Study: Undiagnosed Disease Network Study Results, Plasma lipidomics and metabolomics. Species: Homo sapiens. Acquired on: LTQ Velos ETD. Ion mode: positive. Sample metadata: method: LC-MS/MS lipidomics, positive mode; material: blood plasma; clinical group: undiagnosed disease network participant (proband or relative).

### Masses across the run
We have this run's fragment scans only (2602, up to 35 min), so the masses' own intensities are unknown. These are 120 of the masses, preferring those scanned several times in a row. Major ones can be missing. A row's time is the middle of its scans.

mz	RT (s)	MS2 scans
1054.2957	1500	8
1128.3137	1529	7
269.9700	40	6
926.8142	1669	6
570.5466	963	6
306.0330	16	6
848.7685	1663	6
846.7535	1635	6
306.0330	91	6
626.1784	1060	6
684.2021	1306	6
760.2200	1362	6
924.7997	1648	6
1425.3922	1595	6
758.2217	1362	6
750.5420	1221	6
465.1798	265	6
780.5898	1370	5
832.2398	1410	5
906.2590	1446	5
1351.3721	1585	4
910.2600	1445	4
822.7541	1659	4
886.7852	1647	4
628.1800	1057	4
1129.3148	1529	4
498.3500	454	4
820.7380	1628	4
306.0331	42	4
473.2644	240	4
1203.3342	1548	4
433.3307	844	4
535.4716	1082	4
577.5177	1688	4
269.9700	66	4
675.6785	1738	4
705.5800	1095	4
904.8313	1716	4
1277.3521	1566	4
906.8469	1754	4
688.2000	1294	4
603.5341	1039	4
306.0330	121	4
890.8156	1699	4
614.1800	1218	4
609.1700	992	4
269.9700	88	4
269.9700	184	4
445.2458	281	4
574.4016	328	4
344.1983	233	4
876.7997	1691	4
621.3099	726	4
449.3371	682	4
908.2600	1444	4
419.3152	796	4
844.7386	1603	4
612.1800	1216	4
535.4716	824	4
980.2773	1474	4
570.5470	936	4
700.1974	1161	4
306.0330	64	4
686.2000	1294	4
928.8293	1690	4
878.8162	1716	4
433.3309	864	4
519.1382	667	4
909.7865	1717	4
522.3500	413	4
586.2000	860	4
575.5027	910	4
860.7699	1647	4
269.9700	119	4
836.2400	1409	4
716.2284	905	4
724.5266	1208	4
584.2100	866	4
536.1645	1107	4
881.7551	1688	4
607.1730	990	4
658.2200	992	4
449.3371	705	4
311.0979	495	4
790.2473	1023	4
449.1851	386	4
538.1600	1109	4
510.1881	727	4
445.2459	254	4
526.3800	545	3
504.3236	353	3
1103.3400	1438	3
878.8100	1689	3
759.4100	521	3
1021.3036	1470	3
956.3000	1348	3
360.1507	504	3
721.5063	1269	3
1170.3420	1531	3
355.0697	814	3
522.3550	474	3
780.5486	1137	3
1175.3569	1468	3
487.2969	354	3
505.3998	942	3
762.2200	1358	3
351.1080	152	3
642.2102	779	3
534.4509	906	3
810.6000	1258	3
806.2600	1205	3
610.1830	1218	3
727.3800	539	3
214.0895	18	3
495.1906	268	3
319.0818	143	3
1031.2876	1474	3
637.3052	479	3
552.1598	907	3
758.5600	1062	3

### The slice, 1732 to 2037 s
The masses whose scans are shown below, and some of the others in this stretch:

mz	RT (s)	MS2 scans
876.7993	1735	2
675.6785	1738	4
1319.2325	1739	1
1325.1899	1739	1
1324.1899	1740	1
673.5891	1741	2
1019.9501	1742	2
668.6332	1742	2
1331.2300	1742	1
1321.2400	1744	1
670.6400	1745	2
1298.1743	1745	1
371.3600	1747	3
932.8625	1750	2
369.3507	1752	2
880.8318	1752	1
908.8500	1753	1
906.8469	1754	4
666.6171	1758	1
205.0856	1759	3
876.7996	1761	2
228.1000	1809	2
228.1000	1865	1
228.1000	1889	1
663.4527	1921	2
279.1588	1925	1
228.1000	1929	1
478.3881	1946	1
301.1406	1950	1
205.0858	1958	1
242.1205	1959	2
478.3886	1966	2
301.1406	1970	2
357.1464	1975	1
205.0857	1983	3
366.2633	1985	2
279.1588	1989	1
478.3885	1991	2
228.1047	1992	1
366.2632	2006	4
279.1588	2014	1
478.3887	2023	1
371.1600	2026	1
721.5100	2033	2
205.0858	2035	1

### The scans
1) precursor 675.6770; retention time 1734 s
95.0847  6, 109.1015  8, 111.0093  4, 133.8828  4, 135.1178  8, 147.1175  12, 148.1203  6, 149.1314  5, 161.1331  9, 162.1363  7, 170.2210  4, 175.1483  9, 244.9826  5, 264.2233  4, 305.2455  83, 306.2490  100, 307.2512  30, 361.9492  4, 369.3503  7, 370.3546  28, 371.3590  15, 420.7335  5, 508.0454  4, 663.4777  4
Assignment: Low-mass fragments fit 161.1331 C12H17+, 147.1175 C11H15+, 109.1015 C8H13+.

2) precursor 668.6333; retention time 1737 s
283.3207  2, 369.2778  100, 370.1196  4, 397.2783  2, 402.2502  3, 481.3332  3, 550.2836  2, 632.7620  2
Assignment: The ion is C45H82NO2+. This scan alone may not settle the call. Some main peaks are unassigned, so the spectrum may be mixed.

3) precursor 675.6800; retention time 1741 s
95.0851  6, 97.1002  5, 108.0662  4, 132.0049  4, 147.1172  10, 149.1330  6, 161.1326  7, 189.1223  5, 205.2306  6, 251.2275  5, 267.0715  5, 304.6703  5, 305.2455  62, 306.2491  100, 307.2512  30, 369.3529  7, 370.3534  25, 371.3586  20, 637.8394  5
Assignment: Low-mass fragments fit 161.1326 C12H17+, 149.1330 C11H17+, 147.1172 C11H15+, 95.0851 C7H11+.

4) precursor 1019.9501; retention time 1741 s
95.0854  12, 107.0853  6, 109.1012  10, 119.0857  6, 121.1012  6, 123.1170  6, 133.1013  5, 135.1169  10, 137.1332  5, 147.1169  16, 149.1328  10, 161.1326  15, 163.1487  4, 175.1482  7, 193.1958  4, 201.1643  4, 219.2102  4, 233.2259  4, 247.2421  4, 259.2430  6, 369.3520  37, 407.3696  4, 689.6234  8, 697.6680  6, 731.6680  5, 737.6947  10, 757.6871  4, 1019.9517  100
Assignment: Likely formula C72H122O2 ([M+H]+, ion C72H123O2+). This scan alone may not settle the call.
Peak assignments: m/z 95.0854 C7H11+; m/z 107.0853 C8H11+; m/z 109.1012 C8H13+; m/z 119.0857 C9H11+; m/z 121.1012 C9H13+; m/z 123.1170 C9H15+; m/z 133.1013 C10H13+; m/z 135.1169 C10H15+; m/z 137.1332 C10H17+; m/z 147.1169 C11H15+; m/z 149.1328 C11H17+; m/z 161.1326 C12H17+; m/z 163.1487 C12H19+; m/z 175.1482 C13H19+; m/z 193.1958 C14H25+; m/z 201.1643 C15H21+; m/z 219.2102 C16H27+; m/z 233.2259 C17H29+; m/z 247.2421 C18H31+; m/z 259.2430 C19H31+; m/z 369.3520 C27H45+; m/z 689.6234 C48H81O2+; m/z 731.6680 C51H87O2+; m/z 737.6947 C54H89+; m/z 757.6871 C53H89O2+; m/z 1019.9517 C72H123O2+ precursor
Ranked candidates for C72H122O2 [M+H]+: 25% CC(C)CCCC(C)C1CCC2C3CC=C4CC(CCCCCCCCC=CCCCCCCCC(=O)OC5CCC6(C)C(=CCC7C6CCC6(C)C(C(C)CCCC(C)C)CCC76)C5)CCC4(C)C3CCC12C; 75% none of these

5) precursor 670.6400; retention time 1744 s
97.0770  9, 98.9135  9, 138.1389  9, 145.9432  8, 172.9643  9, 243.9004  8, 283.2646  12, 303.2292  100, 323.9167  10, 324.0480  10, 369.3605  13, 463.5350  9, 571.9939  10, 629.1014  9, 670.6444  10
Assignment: Best ion formula, uncertain: C45H82NO2+. The selected precursor is its M+2 isotope peak.

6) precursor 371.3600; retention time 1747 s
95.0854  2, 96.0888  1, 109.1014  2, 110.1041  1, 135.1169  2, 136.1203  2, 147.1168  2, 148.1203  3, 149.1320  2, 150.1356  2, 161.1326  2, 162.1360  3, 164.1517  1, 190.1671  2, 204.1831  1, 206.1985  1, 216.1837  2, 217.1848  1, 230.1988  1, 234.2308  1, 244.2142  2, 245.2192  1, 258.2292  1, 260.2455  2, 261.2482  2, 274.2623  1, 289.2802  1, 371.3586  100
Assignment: Low-mass fragments fit 161.1326 C12H17+, 149.1320 C11H17+, 147.1168 C11H15+, 135.1169 C10H15+, 109.1014 C8H13+, 95.0854 C7H11+.

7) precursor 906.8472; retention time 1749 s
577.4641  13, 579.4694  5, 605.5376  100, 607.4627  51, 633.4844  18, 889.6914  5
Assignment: Best ion formula, uncertain: C57H112NO6+. This scan alone may not settle the call.
Peak assignments: m/z 605.5376 C38H71NO4+•

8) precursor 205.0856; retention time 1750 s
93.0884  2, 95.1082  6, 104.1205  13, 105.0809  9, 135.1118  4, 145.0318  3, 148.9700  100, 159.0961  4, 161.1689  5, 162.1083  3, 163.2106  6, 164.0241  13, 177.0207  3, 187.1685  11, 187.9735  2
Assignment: The ion is C12H13O3+. This scan alone may not settle the call. Some main peaks are unassigned, so the spectrum may be mixed.

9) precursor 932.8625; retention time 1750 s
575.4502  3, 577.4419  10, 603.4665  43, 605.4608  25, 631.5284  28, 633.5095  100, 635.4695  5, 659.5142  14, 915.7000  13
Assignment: Best ion formula, uncertain: C59H114NO6+. Some main peaks are unassigned, so the spectrum may be mixed.

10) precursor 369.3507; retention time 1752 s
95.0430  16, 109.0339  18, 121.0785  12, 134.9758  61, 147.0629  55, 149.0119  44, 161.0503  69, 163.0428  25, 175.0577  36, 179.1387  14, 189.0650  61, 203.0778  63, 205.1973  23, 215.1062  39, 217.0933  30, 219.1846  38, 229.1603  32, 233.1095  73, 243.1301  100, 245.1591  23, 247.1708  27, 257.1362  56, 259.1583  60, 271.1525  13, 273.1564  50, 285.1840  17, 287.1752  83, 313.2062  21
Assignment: The ion is C27H45+. This scan alone may not settle the call. Some main peaks are unassigned, so the spectrum may be mixed.

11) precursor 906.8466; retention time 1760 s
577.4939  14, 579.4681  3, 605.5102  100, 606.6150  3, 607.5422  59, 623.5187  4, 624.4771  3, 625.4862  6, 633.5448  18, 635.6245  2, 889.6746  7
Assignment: Best ion formula, uncertain: C57H112NO6+. Some main peaks are unassigned, so the spectrum may be mixed.

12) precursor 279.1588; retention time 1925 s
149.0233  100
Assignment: Likely formula C16H22O4 ([M+H]+, ion C16H23O4+). Likely class: Benzene and substituted derivatives.
Peak assignments: m/z 149.0233 C8H5O3+ (loss of C8H18O)
Ranked candidates for C16H22O4 [M+H]+: 28% Dibutyl phthalate, CCCCOC(=O)c1ccccc1C(=O)OCCCC; 6% Octyl hydrogen phthalate, CCCCCCCCOC(=O)c1ccccc1C(=O)O; 6% Diisobutyl phthalate, CC(C)COC(=O)c1ccccc1C(=O)OCC(C)C; 60% none of these

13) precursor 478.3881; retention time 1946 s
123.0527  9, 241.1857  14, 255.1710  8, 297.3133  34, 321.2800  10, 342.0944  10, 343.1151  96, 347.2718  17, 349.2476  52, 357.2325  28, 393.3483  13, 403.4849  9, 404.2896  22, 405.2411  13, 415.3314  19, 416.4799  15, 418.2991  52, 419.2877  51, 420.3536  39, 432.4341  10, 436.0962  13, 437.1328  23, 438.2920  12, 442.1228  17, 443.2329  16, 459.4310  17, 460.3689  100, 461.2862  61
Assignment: Best ion formula, uncertain: C29H52NO4+. Some main peaks are unassigned, so the spectrum may be mixed.

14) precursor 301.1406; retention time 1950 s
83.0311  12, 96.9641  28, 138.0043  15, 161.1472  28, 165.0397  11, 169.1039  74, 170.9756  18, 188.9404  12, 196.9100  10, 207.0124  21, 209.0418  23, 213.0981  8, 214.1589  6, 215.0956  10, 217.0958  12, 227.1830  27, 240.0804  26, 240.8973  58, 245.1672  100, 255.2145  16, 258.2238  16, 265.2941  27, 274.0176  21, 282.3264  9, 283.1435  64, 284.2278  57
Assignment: Best ion formula, uncertain: C16H22NaO4+. This scan alone may not settle the call. Some main peaks are unassigned, so the spectrum may be mixed.

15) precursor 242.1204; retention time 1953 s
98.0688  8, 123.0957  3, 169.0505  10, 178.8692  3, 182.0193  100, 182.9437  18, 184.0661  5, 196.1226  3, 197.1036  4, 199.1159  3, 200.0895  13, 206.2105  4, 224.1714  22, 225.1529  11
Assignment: Best ion formula, uncertain: C12H20NO2S+. This scan alone may not settle the call. Some main peaks are unassigned, so the spectrum may be mixed.

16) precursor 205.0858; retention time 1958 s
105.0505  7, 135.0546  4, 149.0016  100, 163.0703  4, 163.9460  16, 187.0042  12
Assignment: The ion is C12H13O3+. This scan alone may not settle the call. Some main peaks are unassigned, so the spectrum may be mixed.

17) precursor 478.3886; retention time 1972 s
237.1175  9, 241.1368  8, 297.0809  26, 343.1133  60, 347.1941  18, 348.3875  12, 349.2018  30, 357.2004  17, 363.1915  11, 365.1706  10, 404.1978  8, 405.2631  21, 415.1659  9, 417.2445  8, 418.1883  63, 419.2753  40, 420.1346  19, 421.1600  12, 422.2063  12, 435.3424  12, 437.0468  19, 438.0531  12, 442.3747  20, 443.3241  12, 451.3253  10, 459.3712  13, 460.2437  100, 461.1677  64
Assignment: Best ion formula, uncertain: C29H52NO4+. This scan alone may not settle the call. Some main peaks are unassigned, so the spectrum may be mixed.

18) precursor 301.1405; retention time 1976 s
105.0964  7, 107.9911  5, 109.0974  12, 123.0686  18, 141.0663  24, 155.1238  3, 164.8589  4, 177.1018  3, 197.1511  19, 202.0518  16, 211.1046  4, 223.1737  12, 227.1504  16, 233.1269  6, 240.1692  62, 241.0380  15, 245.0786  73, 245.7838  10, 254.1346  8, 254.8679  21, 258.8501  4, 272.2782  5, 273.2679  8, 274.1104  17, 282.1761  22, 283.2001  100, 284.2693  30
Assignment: Best ion formula, uncertain: C16H22NaO4+. This scan alone may not settle the call. Some main peaks are unassigned, so the spectrum may be mixed.

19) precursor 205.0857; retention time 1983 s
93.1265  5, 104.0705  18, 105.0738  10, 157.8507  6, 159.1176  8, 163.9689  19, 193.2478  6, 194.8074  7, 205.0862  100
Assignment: Best ion formula, uncertain: C12H13O3+. This scan alone may not settle the call.

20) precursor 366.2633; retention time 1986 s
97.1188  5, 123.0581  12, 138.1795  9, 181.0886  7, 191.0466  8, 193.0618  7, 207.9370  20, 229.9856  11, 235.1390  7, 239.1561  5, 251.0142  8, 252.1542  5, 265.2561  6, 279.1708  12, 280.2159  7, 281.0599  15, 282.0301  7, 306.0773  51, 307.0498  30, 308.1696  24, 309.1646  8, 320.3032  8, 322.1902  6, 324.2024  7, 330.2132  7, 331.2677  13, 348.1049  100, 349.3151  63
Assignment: Best ion formula, uncertain: C21H36NO4+. Some main peaks are unassigned, so the spectrum may be mixed.

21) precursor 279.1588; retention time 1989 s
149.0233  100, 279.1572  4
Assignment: Likely formula C16H22O4 ([M+H]+, ion C16H23O4+). Likely class: Benzene and substituted derivatives.
Peak assignments: m/z 149.0233 C8H5O3+ (loss of C8H18O); m/z 279.1572 C16H23O4+ precursor
Ranked candidates for C16H22O4 [M+H]+: 29% Dibutyl phthalate, CCCCOC(=O)c1ccccc1C(=O)OCCCC; 8% Diisobutyl phthalate, CC(C)COC(=O)c1ccccc1C(=O)OCC(C)C; 7% Octyl hydrogen phthalate, CCCCCCCCOC(=O)c1ccccc1C(=O)O; 56% none of these

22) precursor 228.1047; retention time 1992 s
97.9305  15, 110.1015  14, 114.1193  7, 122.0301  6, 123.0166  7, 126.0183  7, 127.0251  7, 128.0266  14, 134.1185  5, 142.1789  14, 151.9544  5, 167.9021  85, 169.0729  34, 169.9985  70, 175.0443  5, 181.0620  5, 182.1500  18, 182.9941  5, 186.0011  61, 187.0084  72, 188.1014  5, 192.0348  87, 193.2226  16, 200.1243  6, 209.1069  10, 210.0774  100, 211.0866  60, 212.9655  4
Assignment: Best ion formula, uncertain: C11H18NO2S+. This scan alone may not settle the call. Some main peaks are unassigned, so the spectrum may be mixed.

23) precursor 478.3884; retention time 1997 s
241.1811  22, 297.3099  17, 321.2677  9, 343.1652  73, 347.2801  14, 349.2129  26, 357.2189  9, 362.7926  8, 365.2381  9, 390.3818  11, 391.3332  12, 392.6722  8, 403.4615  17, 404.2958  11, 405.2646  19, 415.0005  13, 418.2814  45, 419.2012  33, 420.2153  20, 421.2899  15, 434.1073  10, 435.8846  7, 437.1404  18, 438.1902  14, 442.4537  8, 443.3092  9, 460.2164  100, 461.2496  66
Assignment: Best ion formula, uncertain: C29H52NO4+. This scan alone may not settle the call. Some main peaks are unassigned, so the spectrum may be mixed.

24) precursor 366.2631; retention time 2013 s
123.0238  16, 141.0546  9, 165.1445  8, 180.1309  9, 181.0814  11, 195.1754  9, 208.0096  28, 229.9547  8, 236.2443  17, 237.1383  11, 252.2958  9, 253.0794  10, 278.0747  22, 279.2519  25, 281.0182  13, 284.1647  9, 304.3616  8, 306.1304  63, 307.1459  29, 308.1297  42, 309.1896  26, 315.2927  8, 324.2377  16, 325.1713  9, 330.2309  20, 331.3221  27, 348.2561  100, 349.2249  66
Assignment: Best ion formula, uncertain: C21H36NO4+. Some main peaks are unassigned, so the spectrum may be mixed.

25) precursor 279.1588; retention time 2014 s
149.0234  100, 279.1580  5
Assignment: Likely formula C16H22O4 ([M+H]+, ion C16H23O4+). Likely class: Benzene and substituted derivatives.
Peak assignments: m/z 149.0234 C8H5O3+ (loss of C8H18O); m/z 279.1580 C16H23O4+ precursor
Ranked candidates for C16H22O4 [M+H]+: 27% Dibutyl phthalate, CCCCOC(=O)c1ccccc1C(=O)OCCCC; 6% Diisobutyl phthalate, CC(C)COC(=O)c1ccccc1C(=O)OCC(C)C; 6% Octyl hydrogen phthalate, CCCCCCCCOC(=O)c1ccccc1C(=O)O; 61% none of these

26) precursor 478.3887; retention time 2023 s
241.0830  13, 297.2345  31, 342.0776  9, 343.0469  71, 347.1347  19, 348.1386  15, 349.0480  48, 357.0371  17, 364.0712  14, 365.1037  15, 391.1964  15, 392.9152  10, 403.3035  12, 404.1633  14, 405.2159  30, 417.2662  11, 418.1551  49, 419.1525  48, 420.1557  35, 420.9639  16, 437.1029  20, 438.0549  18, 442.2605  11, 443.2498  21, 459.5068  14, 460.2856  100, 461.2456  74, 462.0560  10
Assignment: Best ion formula, uncertain: C29H52NO4+. Some main peaks are unassigned, so the spectrum may be mixed.

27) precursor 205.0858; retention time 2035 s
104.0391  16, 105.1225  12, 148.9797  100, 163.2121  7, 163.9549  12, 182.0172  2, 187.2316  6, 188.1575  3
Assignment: Best ion formula, uncertain: C12H13O3+. This scan alone may not settle the call. Some main peaks are unassigned, so the spectrum may be mixed.

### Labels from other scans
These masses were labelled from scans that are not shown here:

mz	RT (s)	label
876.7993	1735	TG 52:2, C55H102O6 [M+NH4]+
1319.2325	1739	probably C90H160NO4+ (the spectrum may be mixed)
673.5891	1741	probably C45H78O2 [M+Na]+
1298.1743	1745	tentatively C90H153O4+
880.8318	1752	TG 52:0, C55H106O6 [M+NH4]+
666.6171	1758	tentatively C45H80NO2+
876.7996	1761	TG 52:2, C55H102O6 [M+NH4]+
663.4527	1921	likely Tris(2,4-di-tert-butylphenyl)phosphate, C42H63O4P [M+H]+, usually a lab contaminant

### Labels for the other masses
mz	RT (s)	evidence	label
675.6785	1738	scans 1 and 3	unknown
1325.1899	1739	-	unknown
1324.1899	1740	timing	probably [2M+Na]+ of the molecule that gives 673.5891 (C45H78O2)
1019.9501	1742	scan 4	probably C72H122O2 [M+H]+
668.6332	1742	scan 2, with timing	probably [M+NH4]+ of the molecule that gives 673.5891 (C45H78O2)
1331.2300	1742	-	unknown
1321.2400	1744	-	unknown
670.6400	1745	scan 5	perhaps an isotope peak of C45H82NO2+
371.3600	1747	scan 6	unknown
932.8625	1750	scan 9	tentatively C59H114NO6+ (the spectrum may be mixed)
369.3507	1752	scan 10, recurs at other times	probably C27H45+ (the spectrum may be mixed) (perhaps background, or a peak's tail)
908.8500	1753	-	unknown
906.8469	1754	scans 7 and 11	tentatively C57H112NO6+
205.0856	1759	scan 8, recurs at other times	probably C12H13O3+ (the spectrum may be mixed) (perhaps background, or a peak's tail)
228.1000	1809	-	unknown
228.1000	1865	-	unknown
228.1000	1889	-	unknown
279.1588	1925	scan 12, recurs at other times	probably C16H22O4 [M+H]+ (perhaps background, or a peak's tail)
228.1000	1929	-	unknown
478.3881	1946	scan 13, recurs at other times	tentatively C29H52NO4+ (the spectrum may be mixed) (perhaps background, or a peak's tail)
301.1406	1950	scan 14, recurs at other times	tentatively C16H22NaO4+ (the spectrum may be mixed) (perhaps background, or a peak's tail)
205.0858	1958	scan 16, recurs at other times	probably C12H13O3+ (the spectrum may be mixed) (perhaps background, or a peak's tail)
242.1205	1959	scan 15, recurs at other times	tentatively C12H20NO2S+ (the spectrum may be mixed) (perhaps background, or a peak's tail)
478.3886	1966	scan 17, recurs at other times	tentatively C29H52NO4+ (the spectrum may be mixed) (perhaps background, or a peak's tail)
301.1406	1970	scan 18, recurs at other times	tentatively C16H22NaO4+ (the spectrum may be mixed) (perhaps background, or a peak's tail)
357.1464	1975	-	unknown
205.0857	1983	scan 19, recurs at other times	tentatively C12H13O3+ (perhaps background, or a peak's tail)
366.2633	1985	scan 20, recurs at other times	tentatively C21H36NO4+ (the spectrum may be mixed) (perhaps background, or a peak's tail)
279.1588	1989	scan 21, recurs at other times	probably C16H22O4 [M+H]+ (perhaps background, or a peak's tail)
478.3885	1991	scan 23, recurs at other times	tentatively C29H52NO4+ (the spectrum may be mixed) (perhaps background, or a peak's tail)
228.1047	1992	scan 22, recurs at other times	tentatively C11H18NO2S+ (the spectrum may be mixed) (perhaps background, or a peak's tail)
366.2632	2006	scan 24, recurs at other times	tentatively C21H36NO4+ (the spectrum may be mixed) (perhaps background, or a peak's tail)
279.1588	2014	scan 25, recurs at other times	probably C16H22O4 [M+H]+ (perhaps background, or a peak's tail)
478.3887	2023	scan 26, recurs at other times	tentatively C29H52NO4+ (the spectrum may be mixed) (perhaps background, or a peak's tail)
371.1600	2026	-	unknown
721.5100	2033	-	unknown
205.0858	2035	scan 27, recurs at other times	tentatively C12H13O3+ (the spectrum may be mixed) (perhaps background, or a peak's tail)

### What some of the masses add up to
- At 1741 s, 3 masses probably come from one molecule, C45H78O2: 673.5891 [M+Na]+, 668.6332 [M+NH4]+ and 1324.1899 [2M+Na]+.